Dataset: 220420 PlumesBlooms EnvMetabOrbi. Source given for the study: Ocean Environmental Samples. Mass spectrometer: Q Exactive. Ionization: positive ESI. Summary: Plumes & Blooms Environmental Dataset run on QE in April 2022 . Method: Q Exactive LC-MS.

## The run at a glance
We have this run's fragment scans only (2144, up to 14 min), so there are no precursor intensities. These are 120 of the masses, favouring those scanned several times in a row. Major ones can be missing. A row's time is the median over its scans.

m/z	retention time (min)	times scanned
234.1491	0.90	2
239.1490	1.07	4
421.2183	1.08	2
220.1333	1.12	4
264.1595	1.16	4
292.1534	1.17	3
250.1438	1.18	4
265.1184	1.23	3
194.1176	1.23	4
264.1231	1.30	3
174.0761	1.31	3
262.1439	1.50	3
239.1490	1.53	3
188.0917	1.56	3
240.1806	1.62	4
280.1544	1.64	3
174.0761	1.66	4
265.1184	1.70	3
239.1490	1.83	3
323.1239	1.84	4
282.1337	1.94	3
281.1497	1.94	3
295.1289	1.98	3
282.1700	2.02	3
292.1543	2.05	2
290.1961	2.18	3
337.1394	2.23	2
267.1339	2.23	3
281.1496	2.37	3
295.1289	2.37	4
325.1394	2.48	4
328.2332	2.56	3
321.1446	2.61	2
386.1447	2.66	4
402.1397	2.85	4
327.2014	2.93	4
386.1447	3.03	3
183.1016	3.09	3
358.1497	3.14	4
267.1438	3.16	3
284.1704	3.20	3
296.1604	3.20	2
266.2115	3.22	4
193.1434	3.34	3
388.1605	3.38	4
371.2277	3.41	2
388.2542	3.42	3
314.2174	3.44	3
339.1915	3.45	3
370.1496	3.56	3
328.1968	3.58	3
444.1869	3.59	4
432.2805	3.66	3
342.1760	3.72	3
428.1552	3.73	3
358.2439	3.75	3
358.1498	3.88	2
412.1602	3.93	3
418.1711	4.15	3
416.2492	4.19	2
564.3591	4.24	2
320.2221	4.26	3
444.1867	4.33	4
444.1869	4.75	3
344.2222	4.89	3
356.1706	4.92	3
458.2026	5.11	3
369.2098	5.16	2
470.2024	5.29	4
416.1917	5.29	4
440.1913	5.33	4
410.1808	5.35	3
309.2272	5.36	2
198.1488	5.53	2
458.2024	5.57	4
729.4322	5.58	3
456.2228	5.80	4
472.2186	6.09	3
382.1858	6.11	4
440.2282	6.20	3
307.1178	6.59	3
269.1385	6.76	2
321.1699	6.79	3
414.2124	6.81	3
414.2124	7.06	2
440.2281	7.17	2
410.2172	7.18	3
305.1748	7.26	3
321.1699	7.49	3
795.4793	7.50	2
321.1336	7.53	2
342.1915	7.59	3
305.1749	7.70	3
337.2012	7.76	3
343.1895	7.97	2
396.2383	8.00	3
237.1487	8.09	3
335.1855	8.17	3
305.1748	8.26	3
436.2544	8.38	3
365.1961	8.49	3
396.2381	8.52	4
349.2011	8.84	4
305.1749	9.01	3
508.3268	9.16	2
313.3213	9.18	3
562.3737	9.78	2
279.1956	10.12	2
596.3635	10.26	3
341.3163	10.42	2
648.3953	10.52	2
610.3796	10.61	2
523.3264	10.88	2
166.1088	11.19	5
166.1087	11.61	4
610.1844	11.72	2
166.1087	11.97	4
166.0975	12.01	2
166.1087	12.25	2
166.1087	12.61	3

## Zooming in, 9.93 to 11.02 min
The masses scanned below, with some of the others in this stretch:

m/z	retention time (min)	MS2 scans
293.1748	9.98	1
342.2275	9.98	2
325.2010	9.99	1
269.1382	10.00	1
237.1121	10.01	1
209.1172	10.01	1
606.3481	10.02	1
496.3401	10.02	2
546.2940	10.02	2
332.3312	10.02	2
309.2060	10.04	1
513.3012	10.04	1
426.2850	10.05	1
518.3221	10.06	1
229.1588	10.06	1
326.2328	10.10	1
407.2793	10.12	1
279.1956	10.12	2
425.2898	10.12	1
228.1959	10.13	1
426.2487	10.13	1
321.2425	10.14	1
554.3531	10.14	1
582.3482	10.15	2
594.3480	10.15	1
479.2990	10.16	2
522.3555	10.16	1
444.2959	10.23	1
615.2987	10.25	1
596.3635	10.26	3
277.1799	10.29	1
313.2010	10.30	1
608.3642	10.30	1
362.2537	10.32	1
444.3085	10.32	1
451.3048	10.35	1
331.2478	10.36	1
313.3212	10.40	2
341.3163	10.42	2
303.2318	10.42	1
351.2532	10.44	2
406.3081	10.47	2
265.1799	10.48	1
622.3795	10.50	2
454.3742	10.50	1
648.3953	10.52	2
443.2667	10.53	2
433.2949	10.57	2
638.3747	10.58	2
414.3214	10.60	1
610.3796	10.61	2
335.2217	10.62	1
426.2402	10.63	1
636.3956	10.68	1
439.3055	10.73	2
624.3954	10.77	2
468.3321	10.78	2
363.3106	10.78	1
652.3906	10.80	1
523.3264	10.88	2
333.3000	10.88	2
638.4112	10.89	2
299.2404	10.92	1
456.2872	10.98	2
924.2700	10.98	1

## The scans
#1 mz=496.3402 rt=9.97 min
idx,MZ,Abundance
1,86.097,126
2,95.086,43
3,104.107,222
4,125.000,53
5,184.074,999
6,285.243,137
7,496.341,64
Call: Level 3: LPC 16:0 | C24H50NO7P | [M+H]+. The spectrum gives chain length, not branching or attachment site.
Fragment ions:
m/z 496.341 C24H51NO7P+ (precursor)
m/z 285.243 C17H33O3+
m/z 184.074 C5H15NO4P+
m/z 125.000 C2H6O4P+
m/z 104.107 C5H14NO+
m/z 95.086 C7H11+
m/z 86.097 C5H12N+

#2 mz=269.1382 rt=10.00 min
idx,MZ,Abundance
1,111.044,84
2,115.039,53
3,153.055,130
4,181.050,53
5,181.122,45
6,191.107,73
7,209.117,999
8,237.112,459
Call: The ion is C14H21O5+. Confidence 1.00.
Fragment ions:
m/z 237.112 C13H17O4+ (loss of CH4O)
m/z 209.117 C12H17O3+ (loss of C2H4O2)
m/z 191.107 C12H15O2+ (loss of C2H6O3)
m/z 181.122 C11H17O2+ (loss of C3H4O3)
m/z 181.050 C9H9O4+ (loss of C5H12O)
m/z 153.055 C8H9O3+
m/z 115.039 C5H7O3+
m/z 111.044 C6H7O2+

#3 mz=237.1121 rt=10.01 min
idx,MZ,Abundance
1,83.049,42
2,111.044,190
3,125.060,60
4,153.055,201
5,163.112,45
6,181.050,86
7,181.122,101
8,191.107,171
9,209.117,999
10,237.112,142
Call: The ion is C13H17O4+. Confidence 0.99.
Fragment ions:
m/z 237.112 C13H17O4+ (precursor)
m/z 209.117 C12H17O3+ (loss of CO)
m/z 191.107 C12H15O2+ (loss of CH2O2)
m/z 181.122 C11H17O2+ (loss of C2O2)
m/z 181.050 C9H9O4+ (loss of C4H8)
m/z 163.112 C11H15O+ (loss of C2H2O3)
m/z 153.055 C8H9O3+ (loss of C5H8O)
m/z 125.060 C7H9O2+
m/z 111.044 C6H7O2+
m/z 83.049 C5H7O+

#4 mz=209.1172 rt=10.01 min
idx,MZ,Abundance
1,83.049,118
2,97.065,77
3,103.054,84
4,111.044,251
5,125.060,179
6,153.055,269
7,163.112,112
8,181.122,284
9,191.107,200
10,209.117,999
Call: The ion is C12H17O3+. Confidence 1.00.
Fragment ions:
m/z 209.117 C12H17O3+ (precursor)
m/z 191.107 C12H15O2+ (loss of H2O)
m/z 181.122 C11H17O2+ (loss of CO)
m/z 163.112 C11H15O+ (loss of CH2O2)
m/z 153.055 C8H9O3+ (loss of C4H8)
m/z 125.060 C7H9O2+ (loss of C5H8O)
m/z 111.044 C6H7O2+ (loss of C6H10O)
m/z 103.054 C8H7+
m/z 97.065 C6H9O+
m/z 83.049 C5H7O+

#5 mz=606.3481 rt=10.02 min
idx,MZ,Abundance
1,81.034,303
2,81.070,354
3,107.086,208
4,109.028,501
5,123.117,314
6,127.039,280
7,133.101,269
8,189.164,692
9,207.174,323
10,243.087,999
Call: C29H52NO12+; most likely C29H48O12 as [M+NH4]+. No structure assigned. Confidence 0.94.
Fragment ions:
m/z 243.087 C11H15O6+
m/z 207.174 C14H23O+
m/z 189.164 C14H21+
m/z 133.101 C10H13+
m/z 127.039 C6H7O3+
m/z 123.117 C9H15+
m/z 109.028 C6H5O2+
m/z 107.086 C8H11+
m/z 81.070 C6H9+
m/z 81.034 C5H5O+

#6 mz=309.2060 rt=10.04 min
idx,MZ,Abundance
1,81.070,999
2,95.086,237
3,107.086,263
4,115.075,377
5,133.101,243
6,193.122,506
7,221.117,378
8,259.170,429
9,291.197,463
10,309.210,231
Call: The ion is C18H29O4+. Confidence 1.00.
Fragment ions:
m/z 291.197 C18H27O3+ (loss of H2O)
m/z 259.170 C17H23O2+
m/z 221.117 C13H17O3+ (loss of C5H12O)
m/z 193.122 C12H17O2+
m/z 133.101 C10H13+
m/z 115.075 C6H11O2+
m/z 107.086 C8H11+
m/z 95.086 C7H11+
m/z 81.070 C6H9+

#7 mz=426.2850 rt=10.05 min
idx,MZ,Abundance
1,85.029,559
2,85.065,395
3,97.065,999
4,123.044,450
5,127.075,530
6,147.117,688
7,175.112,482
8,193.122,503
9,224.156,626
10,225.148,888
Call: C23H40NO6+; most likely C23H36O6 as [M+NH4]+. No structure assigned. Confidence 0.93.
Fragment ions:
m/z 225.148 C13H21O3+
m/z 224.156 C17H20+•
m/z 193.122 C12H17O2+
m/z 175.112 C12H15O+
m/z 147.117 C11H15+
m/z 127.075 C7H11O2+
m/z 123.044 C7H7O2+
m/z 97.065 C6H9O+
m/z 85.065 C5H9O+
m/z 85.029 C4H5O2+

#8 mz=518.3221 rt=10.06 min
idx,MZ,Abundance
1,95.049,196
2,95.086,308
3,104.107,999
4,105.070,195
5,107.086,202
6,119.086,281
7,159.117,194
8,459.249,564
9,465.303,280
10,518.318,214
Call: Elutes with scan 1, and together they fit one molecule, C24H50NO7P, as [M+H]+ there and [M+Na]+ here. So this ion is probably C24H50NNaO7P+.
Fragment ions:
m/z 518.318 C24H50NNaO7P+ (precursor)
m/z 459.249 C21H41NaO7P+ (loss of C3H9N)
m/z 159.117 C12H15+
m/z 119.086 C9H11+
m/z 107.086 C8H11+
m/z 105.070 C8H9+
m/z 104.107 C5H14NO+
m/z 95.086 C7H11+
m/z 95.049 C6H7O+

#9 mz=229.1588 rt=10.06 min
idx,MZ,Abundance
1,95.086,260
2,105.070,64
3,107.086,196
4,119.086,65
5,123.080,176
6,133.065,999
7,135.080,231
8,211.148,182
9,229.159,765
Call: The ion is C16H21O+. Confidence 0.99.
Fragment ions:
m/z 229.159 C16H21O+ (precursor)
m/z 211.148 C16H19+ (loss of H2O)
m/z 135.080 C9H11O+ (loss of C7H10)
m/z 133.065 C9H9O+ (loss of C7H12)
m/z 123.080 C8H11O+
m/z 119.086 C9H11+
m/z 107.086 C8H11+
m/z 105.070 C8H9+
m/z 95.086 C7H11+

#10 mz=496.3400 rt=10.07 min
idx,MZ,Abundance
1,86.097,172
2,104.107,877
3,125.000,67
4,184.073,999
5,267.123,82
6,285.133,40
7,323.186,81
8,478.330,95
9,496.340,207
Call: Lipid: LPC 16:0 (C24H50NO7P, [M+H]+).
Fragment ions:
m/z 496.340 C24H51NO7P+ (precursor)
m/z 478.330 C24H49NO6P+ (loss of H2O)
m/z 184.073 C5H15NO4P+
m/z 125.000 C2H6O4P+
m/z 104.107 C5H14NO+
m/z 86.097 C5H12N+

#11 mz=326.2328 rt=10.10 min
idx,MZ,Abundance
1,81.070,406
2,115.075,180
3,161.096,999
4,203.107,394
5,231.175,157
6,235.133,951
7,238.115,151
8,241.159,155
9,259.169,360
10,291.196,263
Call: C18H32NO4+; most likely C18H28O4 as [M+NH4]+. No structure assigned. Confidence 0.98.
Fragment ions:
m/z 291.196 C18H27O3+ (loss of H2O + NH3)
m/z 259.169 C17H23O2+
m/z 241.159 C17H21O+
m/z 231.175 C16H23O+
m/z 161.096 C11H13O+
m/z 115.075 C6H11O2+
m/z 81.070 C6H9+

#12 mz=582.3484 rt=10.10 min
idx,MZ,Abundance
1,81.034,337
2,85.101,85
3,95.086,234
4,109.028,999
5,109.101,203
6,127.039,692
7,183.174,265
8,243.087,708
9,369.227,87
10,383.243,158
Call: C27H52NO12+; most likely C27H48O12 as [M+NH4]+. No structure assigned. Confidence 0.97.
Fragment ions:
m/z 243.087 C11H15O6+
m/z 183.174 C12H23O+
m/z 127.039 C6H7O3+
m/z 109.101 C8H13+
m/z 109.028 C6H5O2+
m/z 95.086 C7H11+
m/z 85.101 C6H13+
m/z 81.034 C5H5O+

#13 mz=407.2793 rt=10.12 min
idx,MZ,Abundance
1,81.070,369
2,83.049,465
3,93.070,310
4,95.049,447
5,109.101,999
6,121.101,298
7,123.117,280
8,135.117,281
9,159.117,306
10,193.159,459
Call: The ion is C24H39O5+. Confidence 1.00.
Fragment ions:
m/z 193.159 C13H21O+
m/z 159.117 C12H15+
m/z 135.117 C10H15+
m/z 123.117 C9H15+
m/z 121.101 C9H13+
m/z 109.101 C8H13+
m/z 95.049 C6H7O+
m/z 93.070 C7H9+
m/z 83.049 C5H7O+
m/z 81.070 C6H9+

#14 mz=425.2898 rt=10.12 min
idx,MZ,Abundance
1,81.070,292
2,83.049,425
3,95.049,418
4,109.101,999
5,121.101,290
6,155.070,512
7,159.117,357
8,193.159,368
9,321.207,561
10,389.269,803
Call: The ion is C24H41O6+. Confidence 1.00.
Fragment ions:
m/z 389.269 C24H37O4+ (loss of 2 H2O)
m/z 321.207 C19H29O4+
m/z 193.159 C13H21O+
m/z 159.117 C12H15+
m/z 155.070 C8H11O3+
m/z 121.101 C9H13+
m/z 109.101 C8H13+
m/z 95.049 C6H7O+
m/z 83.049 C5H7O+
m/z 81.070 C6H9+

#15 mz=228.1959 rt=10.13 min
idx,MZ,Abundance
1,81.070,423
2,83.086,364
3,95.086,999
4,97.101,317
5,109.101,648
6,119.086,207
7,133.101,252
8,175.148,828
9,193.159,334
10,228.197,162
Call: The ion is C13H26NO2+. Confidence 1.00.
Fragment ions:
m/z 228.197 C13H26NO2+ (precursor)
m/z 193.159 C13H21O+ (loss of H2O + NH3)
m/z 175.148 C13H19+ (loss of 2 H2O + NH3)
m/z 133.101 C10H13+
m/z 119.086 C9H11+
m/z 109.101 C8H13+
m/z 97.101 C7H13+
m/z 95.086 C7H11+
m/z 83.086 C6H11+
m/z 81.070 C6H9+

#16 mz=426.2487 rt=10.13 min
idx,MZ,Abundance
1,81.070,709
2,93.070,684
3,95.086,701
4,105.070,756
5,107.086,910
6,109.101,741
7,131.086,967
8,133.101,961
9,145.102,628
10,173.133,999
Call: C22H36NO7+; most likely C22H32O7 as [M+NH4]+. No structure assigned. Confidence 0.97.
Fragment ions:
m/z 173.133 C13H17+
m/z 145.102 C11H13+
m/z 133.101 C10H13+
m/z 131.086 C10H11+
m/z 109.101 C8H13+
m/z 107.086 C8H11+
m/z 105.070 C8H9+
m/z 95.086 C7H11+
m/z 93.070 C7H9+
m/z 81.070 C6H9+

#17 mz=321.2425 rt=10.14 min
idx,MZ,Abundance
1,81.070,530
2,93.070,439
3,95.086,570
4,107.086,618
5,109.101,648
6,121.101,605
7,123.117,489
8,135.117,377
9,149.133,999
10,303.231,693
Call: C20H33O3+; most likely C20H32O3 as [M+H]+. No structure assigned. Confidence 0.83.
Fragment ions:
m/z 303.231 C20H31O2+ (loss of H2O)
m/z 149.133 C11H17+
m/z 135.117 C10H15+
m/z 123.117 C9H15+
m/z 121.101 C9H13+
m/z 109.101 C8H13+
m/z 107.086 C8H11+
m/z 95.086 C7H11+
m/z 93.070 C7H9+
m/z 81.070 C6H9+

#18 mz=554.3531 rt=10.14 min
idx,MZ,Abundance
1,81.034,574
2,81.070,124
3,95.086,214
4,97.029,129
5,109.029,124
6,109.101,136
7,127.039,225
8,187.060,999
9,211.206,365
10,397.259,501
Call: C26H52NO11+; most likely C26H48O11 as [M+NH4]+. No structure assigned. Confidence 0.99.
Fragment ions:
m/z 211.206 C14H27O+
m/z 187.060 C8H11O5+
m/z 127.039 C6H7O3+
m/z 109.101 C8H13+
m/z 109.029 C6H5O2+
m/z 97.029 C5H5O2+
m/z 95.086 C7H11+
m/z 81.070 C6H9+
m/z 81.034 C5H5O+

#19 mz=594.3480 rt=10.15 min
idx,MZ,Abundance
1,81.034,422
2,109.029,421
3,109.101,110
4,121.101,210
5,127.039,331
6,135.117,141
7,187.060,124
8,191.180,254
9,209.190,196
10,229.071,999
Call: C28H52NO12+; most likely C28H48O12 as [M+NH4]+. No structure assigned. Confidence 0.97.
Fragment ions:
m/z 229.071 C10H13O6+
m/z 209.190 C14H25O+
m/z 191.180 C14H23+
m/z 187.060 C8H11O5+
m/z 135.117 C10H15+
m/z 127.039 C6H7O3+
m/z 121.101 C9H13+
m/z 109.101 C8H13+
m/z 109.029 C6H5O2+
m/z 81.034 C5H5O+

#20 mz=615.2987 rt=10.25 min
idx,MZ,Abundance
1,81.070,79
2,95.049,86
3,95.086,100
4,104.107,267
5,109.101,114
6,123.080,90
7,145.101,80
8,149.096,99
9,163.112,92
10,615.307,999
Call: Fragments with one fitting formula: 163.112 C11H15O+, 149.096 C10H13O+, 145.101 C11H13+, 123.080 C8H11O+, 109.101 C8H13+, 104.107 C5H14NO+, 95.086 C7H11+, 95.049 C6H7O+, 81.070 C6H9+. Often a marker: 104.107 (choline); isomers are possible.

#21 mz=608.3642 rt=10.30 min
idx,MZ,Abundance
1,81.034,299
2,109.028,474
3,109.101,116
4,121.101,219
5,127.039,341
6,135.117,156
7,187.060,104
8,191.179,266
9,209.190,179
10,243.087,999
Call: C29H54NO12+; most likely C29H50O12 as [M+NH4]+. No structure assigned. Confidence 0.96.
Fragment ions:
m/z 243.087 C11H15O6+
m/z 209.190 C14H25O+
m/z 191.179 C14H23+
m/z 187.060 C8H11O5+
m/z 135.117 C10H15+
m/z 127.039 C6H7O3+
m/z 121.101 C9H13+
m/z 109.101 C8H13+
m/z 109.028 C6H5O2+
m/z 81.034 C5H5O+

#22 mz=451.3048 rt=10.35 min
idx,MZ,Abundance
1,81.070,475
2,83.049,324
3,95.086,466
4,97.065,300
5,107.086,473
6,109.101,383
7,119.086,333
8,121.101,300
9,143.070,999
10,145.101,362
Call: C26H43O6+; most likely C26H42O6 as [M+H]+. No structure assigned. Confidence 0.82.
Fragment ions:
m/z 145.101 C11H13+
m/z 143.070 C7H11O3+
m/z 121.101 C9H13+
m/z 119.086 C9H11+
m/z 109.101 C8H13+
m/z 107.086 C8H11+
m/z 97.065 C6H9O+
m/z 95.086 C7H11+
m/z 83.049 C5H7O+
m/z 81.070 C6H9+

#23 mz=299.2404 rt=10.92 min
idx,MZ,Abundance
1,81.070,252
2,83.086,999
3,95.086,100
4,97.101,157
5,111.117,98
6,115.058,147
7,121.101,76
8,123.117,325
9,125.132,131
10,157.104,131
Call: Best ion formula, uncertain: C18H35OS+. Confidence 0.68.
Fragment ions:
m/z 157.104 C9H17S+
m/z 125.132 C9H17+
m/z 123.117 C9H15+
m/z 121.101 C9H13+
m/z 115.058 C6H11S+
m/z 111.117 C8H15+
m/z 97.101 C7H13+
m/z 95.086 C7H11+
m/z 83.086 C6H11+
m/z 81.070 C6H9+

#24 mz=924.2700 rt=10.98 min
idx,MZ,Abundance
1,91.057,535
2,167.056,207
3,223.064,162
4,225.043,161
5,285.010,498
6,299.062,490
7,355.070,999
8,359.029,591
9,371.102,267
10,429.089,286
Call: Reads as siloxane background ion. Confidence 0.95.

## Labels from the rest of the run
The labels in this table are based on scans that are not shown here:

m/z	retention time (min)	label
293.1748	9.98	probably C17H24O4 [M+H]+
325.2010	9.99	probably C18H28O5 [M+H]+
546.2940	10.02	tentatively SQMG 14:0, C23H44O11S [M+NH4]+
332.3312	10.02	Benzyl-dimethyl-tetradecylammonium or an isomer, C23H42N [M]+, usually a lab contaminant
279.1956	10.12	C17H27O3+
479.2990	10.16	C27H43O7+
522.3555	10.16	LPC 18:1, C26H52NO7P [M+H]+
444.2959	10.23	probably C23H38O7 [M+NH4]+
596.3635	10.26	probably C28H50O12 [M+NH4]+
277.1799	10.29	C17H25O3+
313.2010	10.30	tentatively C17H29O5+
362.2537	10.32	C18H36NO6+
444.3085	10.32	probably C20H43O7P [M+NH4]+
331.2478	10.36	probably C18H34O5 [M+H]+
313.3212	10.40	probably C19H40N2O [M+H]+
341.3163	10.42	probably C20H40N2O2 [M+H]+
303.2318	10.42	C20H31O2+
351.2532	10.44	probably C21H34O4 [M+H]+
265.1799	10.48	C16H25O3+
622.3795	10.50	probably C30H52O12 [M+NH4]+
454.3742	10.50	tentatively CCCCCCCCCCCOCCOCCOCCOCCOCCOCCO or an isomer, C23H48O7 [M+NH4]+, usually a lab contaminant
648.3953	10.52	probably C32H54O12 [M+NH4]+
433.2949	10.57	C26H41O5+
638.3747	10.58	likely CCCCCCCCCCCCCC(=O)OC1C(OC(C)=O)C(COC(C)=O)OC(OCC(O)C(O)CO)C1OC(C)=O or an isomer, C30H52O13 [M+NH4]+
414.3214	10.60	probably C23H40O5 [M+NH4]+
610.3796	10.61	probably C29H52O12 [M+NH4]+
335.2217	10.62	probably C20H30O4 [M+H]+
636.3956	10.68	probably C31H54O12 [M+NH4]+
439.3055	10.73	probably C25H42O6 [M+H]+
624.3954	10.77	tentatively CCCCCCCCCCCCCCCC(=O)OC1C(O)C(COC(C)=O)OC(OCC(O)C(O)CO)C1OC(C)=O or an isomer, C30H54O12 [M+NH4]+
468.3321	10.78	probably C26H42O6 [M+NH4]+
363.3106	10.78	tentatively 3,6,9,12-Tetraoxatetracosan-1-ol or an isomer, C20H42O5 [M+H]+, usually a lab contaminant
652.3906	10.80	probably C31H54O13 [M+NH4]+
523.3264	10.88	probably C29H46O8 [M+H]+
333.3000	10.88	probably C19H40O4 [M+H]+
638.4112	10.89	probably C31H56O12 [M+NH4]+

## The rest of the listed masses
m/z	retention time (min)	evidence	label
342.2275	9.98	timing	probably [M+NH4]+ of the molecule that gives 325.2010 (C18H28O5)
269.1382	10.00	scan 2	C14H21O5+
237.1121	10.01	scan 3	C13H17O4+
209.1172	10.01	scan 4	C12H17O3+
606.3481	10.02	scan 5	probably C29H48O12 [M+NH4]+
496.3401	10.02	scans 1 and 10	LPC 16:0, C24H50NO7P [M+H]+
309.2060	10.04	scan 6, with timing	probably [M+H]+ of the molecule that gives 326.2328 (C18H28O4)
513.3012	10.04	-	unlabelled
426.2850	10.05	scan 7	probably C23H36O6 [M+NH4]+
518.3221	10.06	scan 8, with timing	probably [M+Na]+ of the molecule that gives 496.3401 (LPC 16:0)
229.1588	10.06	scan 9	C16H21O+
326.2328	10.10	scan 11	probably C18H28O4 [M+NH4]+
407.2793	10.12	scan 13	C24H39O5+
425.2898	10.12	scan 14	C24H41O6+
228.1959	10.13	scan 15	C13H26NO2+
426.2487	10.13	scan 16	probably C22H32O7 [M+NH4]+
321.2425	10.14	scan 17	probably C20H32O3 [M+H]+
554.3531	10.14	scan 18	probably C26H48O11 [M+NH4]+
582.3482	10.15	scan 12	probably C27H48O12 [M+NH4]+
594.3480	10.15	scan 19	probably C28H48O12 [M+NH4]+
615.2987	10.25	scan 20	unlabelled
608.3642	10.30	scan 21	probably C29H50O12 [M+NH4]+
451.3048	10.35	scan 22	probably C26H42O6 [M+H]+
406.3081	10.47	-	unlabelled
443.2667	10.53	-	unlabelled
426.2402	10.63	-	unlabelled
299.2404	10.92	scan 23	tentatively C18H35OS+
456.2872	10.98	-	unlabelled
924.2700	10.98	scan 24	probably a siloxane background ion

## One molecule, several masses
- At 9.99 min, 2 masses probably come from one molecule, C18H28O5: 325.2010 [M+H]+ and 342.2275 [M+NH4]+.
- At 10.02 min, 2 masses probably come from one molecule, LPC 16:0 (C24H50NO7P): 496.3401 [M+H]+ and 518.3221 [M+Na]+.
- At 10.10 min, 2 masses probably come from one molecule, C18H28O4: 326.2328 [M+NH4]+ and 309.2060 [M+H]+.